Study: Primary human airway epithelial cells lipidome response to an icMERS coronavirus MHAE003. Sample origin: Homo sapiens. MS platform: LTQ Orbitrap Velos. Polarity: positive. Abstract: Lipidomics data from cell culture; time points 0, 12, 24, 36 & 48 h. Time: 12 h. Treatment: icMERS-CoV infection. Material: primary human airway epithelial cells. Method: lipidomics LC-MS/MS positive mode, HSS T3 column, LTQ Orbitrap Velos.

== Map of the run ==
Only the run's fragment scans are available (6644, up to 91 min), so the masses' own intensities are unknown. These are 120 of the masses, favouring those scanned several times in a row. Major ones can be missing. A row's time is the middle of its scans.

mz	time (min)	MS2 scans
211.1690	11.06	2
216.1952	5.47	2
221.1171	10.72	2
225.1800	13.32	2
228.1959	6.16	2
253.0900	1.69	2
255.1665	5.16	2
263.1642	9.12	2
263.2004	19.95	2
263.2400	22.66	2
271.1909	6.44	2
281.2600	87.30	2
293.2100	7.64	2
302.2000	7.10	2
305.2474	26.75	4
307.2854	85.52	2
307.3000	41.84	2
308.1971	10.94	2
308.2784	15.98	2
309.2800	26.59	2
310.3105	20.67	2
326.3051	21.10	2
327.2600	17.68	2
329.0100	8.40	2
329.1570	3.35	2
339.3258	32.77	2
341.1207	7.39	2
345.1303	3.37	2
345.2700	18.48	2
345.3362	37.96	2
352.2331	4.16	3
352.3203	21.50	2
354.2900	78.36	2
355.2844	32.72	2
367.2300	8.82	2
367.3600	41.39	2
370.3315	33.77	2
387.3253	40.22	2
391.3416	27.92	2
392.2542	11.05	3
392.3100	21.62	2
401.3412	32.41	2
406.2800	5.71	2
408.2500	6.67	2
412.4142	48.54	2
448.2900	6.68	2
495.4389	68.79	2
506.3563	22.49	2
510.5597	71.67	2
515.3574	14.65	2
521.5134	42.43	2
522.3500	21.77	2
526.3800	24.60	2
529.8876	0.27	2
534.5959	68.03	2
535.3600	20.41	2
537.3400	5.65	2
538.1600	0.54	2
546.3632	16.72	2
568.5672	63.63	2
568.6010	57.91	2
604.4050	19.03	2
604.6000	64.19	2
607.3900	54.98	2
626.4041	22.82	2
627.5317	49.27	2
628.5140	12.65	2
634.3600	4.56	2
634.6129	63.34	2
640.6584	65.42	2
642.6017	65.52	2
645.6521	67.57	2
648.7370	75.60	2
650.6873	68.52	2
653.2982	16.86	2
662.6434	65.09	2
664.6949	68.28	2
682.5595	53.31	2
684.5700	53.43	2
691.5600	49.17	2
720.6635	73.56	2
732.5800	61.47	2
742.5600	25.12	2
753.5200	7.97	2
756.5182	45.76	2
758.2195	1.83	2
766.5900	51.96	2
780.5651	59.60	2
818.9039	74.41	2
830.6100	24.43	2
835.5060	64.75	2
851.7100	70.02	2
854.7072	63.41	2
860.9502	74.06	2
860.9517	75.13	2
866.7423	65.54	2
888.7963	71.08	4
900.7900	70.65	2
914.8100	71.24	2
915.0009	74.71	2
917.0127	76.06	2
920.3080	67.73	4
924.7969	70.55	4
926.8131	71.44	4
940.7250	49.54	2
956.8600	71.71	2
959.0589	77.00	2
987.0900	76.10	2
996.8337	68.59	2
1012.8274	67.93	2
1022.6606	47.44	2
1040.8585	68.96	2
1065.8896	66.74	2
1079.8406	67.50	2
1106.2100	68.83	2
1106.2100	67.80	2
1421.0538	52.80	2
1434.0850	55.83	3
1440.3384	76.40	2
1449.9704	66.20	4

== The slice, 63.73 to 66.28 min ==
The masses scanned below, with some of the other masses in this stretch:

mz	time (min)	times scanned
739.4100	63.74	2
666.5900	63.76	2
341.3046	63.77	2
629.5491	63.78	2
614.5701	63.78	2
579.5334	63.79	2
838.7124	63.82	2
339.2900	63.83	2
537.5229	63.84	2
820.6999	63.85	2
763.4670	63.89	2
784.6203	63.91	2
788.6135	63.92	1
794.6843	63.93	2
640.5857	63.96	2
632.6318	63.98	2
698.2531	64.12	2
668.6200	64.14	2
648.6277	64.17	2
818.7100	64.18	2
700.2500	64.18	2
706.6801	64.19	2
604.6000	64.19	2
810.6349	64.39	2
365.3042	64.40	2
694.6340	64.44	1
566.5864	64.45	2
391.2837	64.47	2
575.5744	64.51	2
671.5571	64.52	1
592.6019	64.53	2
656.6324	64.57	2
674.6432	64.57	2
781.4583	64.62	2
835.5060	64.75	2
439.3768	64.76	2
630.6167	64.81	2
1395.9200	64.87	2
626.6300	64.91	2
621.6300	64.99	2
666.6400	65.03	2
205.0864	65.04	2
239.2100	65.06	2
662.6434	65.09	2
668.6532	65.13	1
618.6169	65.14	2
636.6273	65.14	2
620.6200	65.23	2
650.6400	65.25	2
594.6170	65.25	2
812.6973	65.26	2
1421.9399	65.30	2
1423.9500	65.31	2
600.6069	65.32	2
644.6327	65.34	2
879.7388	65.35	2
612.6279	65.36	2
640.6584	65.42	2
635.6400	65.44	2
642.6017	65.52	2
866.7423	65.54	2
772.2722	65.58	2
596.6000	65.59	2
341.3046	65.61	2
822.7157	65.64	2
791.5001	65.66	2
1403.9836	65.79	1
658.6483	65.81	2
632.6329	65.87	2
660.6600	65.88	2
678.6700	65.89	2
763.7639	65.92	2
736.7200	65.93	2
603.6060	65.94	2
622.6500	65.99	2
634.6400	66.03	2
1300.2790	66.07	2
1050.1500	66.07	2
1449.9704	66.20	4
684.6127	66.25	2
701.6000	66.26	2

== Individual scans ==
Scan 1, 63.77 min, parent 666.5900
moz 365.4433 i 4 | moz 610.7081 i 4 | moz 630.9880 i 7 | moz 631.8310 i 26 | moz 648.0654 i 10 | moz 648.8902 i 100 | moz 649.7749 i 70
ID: Reads as inorganic or metal-containing ion. Confidence 0.65.

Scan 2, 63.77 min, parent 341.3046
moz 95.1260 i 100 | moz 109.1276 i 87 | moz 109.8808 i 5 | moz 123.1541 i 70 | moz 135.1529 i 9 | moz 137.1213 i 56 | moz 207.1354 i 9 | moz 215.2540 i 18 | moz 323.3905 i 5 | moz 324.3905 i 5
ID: The ion is C21H41O3+. This scan alone may not settle the call. Some main peaks are unassigned, so the spectrum may be mixed.

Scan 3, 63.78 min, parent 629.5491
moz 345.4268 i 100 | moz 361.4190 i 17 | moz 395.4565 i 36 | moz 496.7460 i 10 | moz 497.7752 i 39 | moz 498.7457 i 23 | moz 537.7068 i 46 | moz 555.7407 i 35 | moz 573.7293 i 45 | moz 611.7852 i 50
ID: Reads as inorganic or metal-containing ion. Confidence 0.65.

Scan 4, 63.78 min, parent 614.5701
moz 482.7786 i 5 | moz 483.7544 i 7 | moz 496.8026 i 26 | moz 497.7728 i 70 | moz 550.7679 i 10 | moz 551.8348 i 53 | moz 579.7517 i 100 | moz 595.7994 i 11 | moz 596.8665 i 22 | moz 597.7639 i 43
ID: Reads as inorganic or metal-containing ion. Confidence 0.65.

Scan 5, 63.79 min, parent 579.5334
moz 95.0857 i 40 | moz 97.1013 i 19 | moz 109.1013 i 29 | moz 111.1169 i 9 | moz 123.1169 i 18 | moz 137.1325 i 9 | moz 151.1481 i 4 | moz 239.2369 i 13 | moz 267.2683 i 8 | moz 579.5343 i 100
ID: Best ion formula, uncertain: C37H71O4+.
Fragment ions:
m/z 579.5343 precursor
m/z 267.2683 C18H35O+
m/z 239.2369 C16H31O+
m/z 151.1481 C11H19+
m/z 137.1325 C10H17+
m/z 123.1169 C9H15+
m/z 111.1169 C8H15+
m/z 109.1013 C8H13+
m/z 97.1013 C7H13+
m/z 95.0857 C7H11+

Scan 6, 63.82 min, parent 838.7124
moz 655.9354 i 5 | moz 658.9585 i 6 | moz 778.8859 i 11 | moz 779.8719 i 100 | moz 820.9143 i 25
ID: Best ion formula, uncertain: C50H96NO8+. Another ion of the same compound would help confirm this. Some main peaks are unassigned, so the spectrum may be mixed.

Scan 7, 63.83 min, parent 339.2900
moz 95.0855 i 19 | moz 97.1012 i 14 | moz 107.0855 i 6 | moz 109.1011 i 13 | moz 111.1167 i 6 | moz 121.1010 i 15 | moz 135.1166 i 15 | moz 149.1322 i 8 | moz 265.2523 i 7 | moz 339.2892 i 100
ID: Likely formula C21H40O4 ([M+H-H2O]+, ion C21H39O3+). Confidence 0.84.
Fragment ions:
m/z 339.2892 precursor
m/z 265.2523 C18H33O+ loss of C3H6O2
m/z 149.1322 C11H17+
m/z 135.1166 C10H15+
m/z 121.1010 C9H13+
m/z 111.1167 C8H15+
m/z 109.1011 C8H13+
m/z 107.0855 C8H11+
m/z 97.1012 C7H13+
m/z 95.0855 C7H11+

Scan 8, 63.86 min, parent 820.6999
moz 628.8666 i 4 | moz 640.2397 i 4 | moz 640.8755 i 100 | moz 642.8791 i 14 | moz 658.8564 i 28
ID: The ion is C50H94NO7+. This scan alone may not settle the call. Some main peaks are unassigned, so the spectrum may be mixed.

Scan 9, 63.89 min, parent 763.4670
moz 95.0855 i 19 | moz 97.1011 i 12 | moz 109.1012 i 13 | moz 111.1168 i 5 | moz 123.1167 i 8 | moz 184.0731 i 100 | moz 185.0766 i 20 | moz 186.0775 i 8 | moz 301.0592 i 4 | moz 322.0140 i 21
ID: Fragments with one fitting formula: 123.1167 C9H15+, 111.1168 C8H15+, 109.1012 C8H13+, 97.1011 C7H13+, 95.0855 C7H11+.

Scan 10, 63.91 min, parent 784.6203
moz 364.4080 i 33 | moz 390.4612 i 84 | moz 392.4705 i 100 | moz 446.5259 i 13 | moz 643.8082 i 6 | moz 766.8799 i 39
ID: The ion is C45H87NO7P+. This scan alone may not settle the call. Some main peaks are unassigned, so the spectrum may be mixed.

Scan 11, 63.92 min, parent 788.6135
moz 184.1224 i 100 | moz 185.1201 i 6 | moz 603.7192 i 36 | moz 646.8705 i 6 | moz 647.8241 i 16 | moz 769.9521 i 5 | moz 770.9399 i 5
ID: Best ion formula, uncertain: C44H87NO8P+. This scan alone may not settle the call. Some main peaks are unassigned, so the spectrum may be mixed.

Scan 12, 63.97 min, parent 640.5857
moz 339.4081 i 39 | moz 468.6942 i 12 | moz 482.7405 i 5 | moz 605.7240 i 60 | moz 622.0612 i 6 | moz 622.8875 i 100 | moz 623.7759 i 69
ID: Best ion formula, uncertain: C39H78NO5+. Some main peaks are unassigned, so the spectrum may be mixed.

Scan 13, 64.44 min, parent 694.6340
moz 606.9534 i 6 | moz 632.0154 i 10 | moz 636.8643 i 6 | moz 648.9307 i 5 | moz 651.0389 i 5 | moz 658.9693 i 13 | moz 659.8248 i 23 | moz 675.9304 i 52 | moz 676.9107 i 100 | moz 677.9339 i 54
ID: Reads as inorganic or metal-containing ion. Confidence 0.65.

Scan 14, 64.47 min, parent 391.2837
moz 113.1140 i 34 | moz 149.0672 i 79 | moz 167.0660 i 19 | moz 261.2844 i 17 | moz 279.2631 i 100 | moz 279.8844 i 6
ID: Best ion formula, uncertain: C24H39O4+. This scan alone may not settle the call. Some main peaks are unassigned, so the spectrum may be mixed.

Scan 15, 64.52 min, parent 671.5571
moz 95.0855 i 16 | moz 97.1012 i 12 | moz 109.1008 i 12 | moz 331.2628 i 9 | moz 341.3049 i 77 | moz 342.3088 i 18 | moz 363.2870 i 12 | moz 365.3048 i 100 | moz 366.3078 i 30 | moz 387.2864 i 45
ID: Best ion formula, uncertain: C41H76NaO5+.
Fragment ions:
m/z 387.2864 C23H40NaO3+
m/z 365.3048 C23H41O3+
m/z 363.2870 C21H40NaO3+
m/z 341.3049 C21H41O3+
m/z 331.2628 C22H35O2+
m/z 109.1008 C8H13+
m/z 97.1012 C7H13+
m/z 95.0855 C7H11+

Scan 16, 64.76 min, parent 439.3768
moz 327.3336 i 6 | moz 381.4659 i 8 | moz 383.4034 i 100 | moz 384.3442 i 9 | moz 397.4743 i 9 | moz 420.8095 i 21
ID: Best ion formula, uncertain: C27H51O4+. This scan alone may not settle the call. Some main peaks are unassigned, so the spectrum may be mixed.

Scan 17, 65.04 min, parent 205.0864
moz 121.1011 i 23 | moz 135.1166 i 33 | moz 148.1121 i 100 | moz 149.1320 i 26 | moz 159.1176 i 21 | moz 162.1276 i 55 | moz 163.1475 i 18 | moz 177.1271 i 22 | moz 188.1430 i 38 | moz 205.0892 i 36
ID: Best ion formula, uncertain: C12H13O3+. The call may need more than this one scan.

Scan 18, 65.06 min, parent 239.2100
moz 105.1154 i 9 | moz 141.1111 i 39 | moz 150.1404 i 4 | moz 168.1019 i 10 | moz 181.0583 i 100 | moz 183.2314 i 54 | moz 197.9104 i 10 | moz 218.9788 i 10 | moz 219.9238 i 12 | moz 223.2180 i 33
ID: The ion is C14H27N2O+. This scan alone may not settle the call. Some main peaks are unassigned, so the spectrum may be mixed.

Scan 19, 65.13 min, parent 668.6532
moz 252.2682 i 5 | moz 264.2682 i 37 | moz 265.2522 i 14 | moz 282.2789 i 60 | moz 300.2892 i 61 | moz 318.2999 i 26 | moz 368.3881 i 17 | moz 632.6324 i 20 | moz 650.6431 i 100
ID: Likely formula C42H85NO4 ([M+H]+, ion C42H86NO4+). Confidence 1.00. Likely class: Sphingolipids.
Fragment ions:
m/z 650.6431 C42H84NO3+ loss of H2O
m/z 632.6324 C42H82NO2+ loss of 2 H2O
m/z 368.3881 C24H50NO+
m/z 318.2999 C18H40NO3+
m/z 300.2892 C18H38NO2+
m/z 282.2789 C18H36NO+
m/z 265.2522 C18H33O+
m/z 264.2682 C18H34N+
m/z 252.2682 C17H34N+

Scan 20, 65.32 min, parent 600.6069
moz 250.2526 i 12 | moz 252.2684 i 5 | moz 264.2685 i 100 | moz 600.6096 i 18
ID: Tentatively the lipid Cer 41:1;O2 (C41H81NO3, [M+H-2H2O]+). Another ion of the same compound would help confirm this. Confidence 0.55.
Fragment ions:
m/z 600.6096 precursor
m/z 264.2685 C18H34N+
m/z 252.2684 C17H34N+
m/z 250.2526 C17H32N+

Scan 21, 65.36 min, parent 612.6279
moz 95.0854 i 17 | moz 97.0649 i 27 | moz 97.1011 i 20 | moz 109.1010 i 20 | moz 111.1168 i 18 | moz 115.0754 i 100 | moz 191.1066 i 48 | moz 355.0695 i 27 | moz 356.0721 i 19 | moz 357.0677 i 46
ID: Fragments with one fitting formula: 111.1168 C8H15+, 109.1010 C8H13+, 97.1011 C7H13+, 95.0854 C7H11+.

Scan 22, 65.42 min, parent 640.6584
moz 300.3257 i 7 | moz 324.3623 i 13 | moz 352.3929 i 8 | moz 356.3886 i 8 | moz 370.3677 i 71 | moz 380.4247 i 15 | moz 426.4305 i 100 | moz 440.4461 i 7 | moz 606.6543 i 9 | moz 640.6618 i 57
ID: Best ion formula, uncertain: C41H86NO3+. Confidence 0.81.
Fragment ions:
m/z 640.6618 precursor
m/z 440.4461 C28H58NO2+
m/z 426.4305 C27H56NO2+
m/z 380.4247 C26H54N+
m/z 370.3677 C23H48NO2+
m/z 356.3886 C23H50NO+
m/z 352.3929 C24H50N+
m/z 324.3623 C22H46N+
m/z 300.3257 C19H42NO+

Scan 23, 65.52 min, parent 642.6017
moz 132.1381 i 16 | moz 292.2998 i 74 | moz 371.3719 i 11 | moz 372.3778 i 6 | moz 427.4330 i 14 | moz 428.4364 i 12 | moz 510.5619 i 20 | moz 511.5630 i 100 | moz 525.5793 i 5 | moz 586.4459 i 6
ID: Best ion formula, uncertain: C39H80NO5+.

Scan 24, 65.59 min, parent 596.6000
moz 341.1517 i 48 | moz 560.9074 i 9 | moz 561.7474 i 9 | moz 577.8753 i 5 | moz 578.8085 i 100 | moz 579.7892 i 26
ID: Reads as inorganic or metal-containing ion. Confidence 0.65.

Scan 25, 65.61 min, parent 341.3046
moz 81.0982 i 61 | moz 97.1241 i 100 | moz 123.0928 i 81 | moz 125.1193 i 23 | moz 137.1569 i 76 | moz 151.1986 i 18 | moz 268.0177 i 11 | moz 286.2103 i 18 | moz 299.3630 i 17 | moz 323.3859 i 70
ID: The ion is C21H41O3+. This scan alone may not settle the call. Some main peaks are unassigned, so the spectrum may be mixed.

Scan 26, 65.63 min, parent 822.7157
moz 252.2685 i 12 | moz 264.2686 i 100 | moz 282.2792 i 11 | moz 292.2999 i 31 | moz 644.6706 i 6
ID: Tentatively the lipid HexCer 44:1;O2 (C50H97NO8, [M+H-H2O]+). Confidence 0.51.
Fragment ions:
m/z 644.6706 C44H86NO+
m/z 292.2999 C20H38N+
m/z 282.2792 C18H36NO+
m/z 264.2686 C18H34N+
m/z 252.2685 C17H34N+

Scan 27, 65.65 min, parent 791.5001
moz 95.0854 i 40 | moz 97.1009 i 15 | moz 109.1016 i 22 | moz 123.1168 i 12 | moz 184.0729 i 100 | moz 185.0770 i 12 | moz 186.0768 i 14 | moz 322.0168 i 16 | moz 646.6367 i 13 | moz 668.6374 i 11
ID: Fragments with one fitting formula: 123.1168 C9H15+, 109.1016 C8H13+, 97.1009 C7H13+, 95.0854 C7H11+.

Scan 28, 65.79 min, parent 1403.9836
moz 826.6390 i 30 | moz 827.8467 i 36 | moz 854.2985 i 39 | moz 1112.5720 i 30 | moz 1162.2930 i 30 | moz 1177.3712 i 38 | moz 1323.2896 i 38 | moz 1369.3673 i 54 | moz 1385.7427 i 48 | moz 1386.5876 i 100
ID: Best ion formula, uncertain: C77H145O17P2+. Another ion of the same compound would help confirm this. Some main peaks are unassigned, so the spectrum may be mixed.

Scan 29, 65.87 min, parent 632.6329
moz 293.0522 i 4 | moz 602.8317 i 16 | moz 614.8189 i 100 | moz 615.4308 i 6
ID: The ion is C42H82NO2+. This scan alone may not settle the call. Some main peaks are unassigned, so the spectrum may be mixed.

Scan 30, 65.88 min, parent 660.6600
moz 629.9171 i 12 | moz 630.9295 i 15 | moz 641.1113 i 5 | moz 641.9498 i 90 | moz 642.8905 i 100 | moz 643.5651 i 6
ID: Reads as inorganic or metal-containing ion. Confidence 0.65.

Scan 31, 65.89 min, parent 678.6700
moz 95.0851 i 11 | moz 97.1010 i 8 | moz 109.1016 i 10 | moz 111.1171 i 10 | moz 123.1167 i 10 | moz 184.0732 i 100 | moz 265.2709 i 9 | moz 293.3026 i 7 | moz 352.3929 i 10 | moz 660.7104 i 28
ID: Fragments with one fitting formula: 123.1167 C9H15+, 111.1171 C8H15+, 109.1016 C8H13+, 97.1010 C7H13+, 95.0851 C7H11+.

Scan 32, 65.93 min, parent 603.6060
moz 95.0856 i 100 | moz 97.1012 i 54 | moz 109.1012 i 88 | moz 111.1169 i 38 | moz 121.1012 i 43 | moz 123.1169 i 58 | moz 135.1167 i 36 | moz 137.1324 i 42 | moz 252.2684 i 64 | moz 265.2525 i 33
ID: Fragments with one fitting formula: 137.1324 C10H17+, 135.1167 C10H15+, 123.1169 C9H15+, 121.1012 C9H13+, 111.1169 C8H15+, 109.1012 C8H13+, 97.1012 C7H13+, 95.0856 C7H11+.

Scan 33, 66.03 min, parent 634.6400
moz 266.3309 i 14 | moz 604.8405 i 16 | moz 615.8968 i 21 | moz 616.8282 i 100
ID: Best ion formula, uncertain: C42H82NO2+. What was isolated is the M+2 isotope of that ion.

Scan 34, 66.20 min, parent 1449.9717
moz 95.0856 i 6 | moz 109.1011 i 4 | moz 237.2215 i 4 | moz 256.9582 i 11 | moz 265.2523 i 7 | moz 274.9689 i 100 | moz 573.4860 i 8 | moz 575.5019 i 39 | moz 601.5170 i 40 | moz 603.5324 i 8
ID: Best ion formula, uncertain: C79H144NaO17P2+. Confidence 0.64.
Fragment ions:
m/z 274.9689 C3H10NaO9P2+
m/z 265.2523 C18H33O+
m/z 256.9582 C3H8NaO8P2+
m/z 237.2215 C16H29O+
m/z 109.1011 C8H13+
m/z 95.0856 C7H11+

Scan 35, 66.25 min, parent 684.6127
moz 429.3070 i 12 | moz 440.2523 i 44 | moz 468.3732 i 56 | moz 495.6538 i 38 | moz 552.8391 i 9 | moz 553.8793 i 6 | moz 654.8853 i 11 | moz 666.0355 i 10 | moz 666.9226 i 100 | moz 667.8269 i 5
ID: The ion is C41H82NO6+. This scan alone may not settle the call. Some main peaks are unassigned, so the spectrum may be mixed.

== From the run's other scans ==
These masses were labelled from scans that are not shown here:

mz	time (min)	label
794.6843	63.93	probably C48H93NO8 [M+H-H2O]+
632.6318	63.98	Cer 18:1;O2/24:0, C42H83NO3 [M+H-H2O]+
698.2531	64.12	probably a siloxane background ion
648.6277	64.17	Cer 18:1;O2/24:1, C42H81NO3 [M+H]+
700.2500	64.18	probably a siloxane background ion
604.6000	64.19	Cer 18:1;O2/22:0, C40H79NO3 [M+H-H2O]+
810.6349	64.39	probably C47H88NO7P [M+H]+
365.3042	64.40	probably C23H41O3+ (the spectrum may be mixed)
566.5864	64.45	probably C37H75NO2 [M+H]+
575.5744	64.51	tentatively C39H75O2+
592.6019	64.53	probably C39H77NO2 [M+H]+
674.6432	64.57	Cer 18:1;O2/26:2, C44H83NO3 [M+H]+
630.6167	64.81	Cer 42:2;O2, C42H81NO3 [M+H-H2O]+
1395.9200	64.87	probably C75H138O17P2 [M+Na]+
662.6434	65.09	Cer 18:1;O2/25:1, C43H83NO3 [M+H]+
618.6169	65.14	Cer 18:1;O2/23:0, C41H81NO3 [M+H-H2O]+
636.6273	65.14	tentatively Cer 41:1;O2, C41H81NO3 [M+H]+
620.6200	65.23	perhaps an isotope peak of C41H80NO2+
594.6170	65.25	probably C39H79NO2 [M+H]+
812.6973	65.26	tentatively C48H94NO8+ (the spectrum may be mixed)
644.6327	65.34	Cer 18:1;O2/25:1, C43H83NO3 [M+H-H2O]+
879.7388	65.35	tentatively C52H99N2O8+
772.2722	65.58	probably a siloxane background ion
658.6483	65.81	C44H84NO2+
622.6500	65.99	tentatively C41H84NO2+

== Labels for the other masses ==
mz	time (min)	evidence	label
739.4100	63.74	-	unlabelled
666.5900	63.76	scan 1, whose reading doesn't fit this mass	unlabelled
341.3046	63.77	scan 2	probably C21H41O3+ (the spectrum may be mixed)
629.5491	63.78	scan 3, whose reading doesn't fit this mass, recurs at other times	unlabelled (perhaps background, or a peak's tail)
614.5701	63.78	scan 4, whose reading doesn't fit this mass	unlabelled
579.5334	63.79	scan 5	tentatively C37H71O4+
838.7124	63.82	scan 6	tentatively C50H96NO8+ (the spectrum may be mixed)
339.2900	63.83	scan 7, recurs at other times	probably C21H40O4 [M+H-H2O]+ (perhaps background, or a peak's tail)
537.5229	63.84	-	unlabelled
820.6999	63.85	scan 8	probably C50H94NO7+ (the spectrum may be mixed)
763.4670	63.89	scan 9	unlabelled
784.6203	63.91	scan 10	probably C45H87NO7P+ (the spectrum may be mixed)
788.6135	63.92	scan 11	tentatively C44H87NO8P+ (the spectrum may be mixed)
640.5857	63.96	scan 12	tentatively C39H78NO5+ (the spectrum may be mixed)
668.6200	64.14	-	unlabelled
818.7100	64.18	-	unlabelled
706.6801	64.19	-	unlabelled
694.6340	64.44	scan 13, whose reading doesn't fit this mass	unlabelled
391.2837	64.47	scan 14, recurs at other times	tentatively C24H39O4+ (the spectrum may be mixed) (perhaps background, or a peak's tail)
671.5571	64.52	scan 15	tentatively C41H76NaO5+
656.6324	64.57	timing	probably [M+H-H2O]+ of the molecule that gives 674.6432 (Cer 18:1;O2/26:2)
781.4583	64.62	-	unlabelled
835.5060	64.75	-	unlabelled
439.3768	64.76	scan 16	tentatively C27H51O4+ (the spectrum may be mixed)
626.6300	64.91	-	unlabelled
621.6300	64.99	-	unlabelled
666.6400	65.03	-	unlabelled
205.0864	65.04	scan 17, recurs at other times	tentatively C12H13O3+ (perhaps background, or a peak's tail)
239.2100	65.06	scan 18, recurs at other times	probably C14H27N2O+ (the spectrum may be mixed) (perhaps background, or a peak's tail)
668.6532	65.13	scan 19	probably C42H85NO4 [M+H]+
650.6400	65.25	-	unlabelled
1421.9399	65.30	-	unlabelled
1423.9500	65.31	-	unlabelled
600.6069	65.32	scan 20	tentatively Cer 41:1;O2, C41H81NO3 [M+H-2H2O]+
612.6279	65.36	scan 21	unlabelled
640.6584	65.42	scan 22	tentatively C41H86NO3+
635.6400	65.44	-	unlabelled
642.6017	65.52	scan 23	tentatively C39H80NO5+
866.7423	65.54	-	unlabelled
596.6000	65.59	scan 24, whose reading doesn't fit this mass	unlabelled
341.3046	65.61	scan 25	probably C21H41O3+ (the spectrum may be mixed)
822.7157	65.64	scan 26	tentatively HexCer 44:1;O2, C50H97NO8 [M+H-H2O]+
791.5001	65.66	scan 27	unlabelled
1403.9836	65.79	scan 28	tentatively C77H145O17P2+ (the spectrum may be mixed)
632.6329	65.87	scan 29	probably C42H82NO2+ (the spectrum may be mixed)
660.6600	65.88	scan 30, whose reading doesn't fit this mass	unlabelled
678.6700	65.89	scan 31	unlabelled
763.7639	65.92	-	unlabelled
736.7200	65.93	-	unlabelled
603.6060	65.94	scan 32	unlabelled
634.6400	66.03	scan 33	perhaps an isotope peak of C42H82NO2+
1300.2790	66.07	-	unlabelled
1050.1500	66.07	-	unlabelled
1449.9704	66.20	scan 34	tentatively C79H144NaO17P2+
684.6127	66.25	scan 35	probably C41H82NO6+ (the spectrum may be mixed)
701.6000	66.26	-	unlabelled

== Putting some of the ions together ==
- At 64.57 min, 2 masses probably come from one molecule, Cer 18:1;O2/26:2 (C44H83NO3): 674.6432 [M+H]+ and 656.6324 [M+H-H2O]+.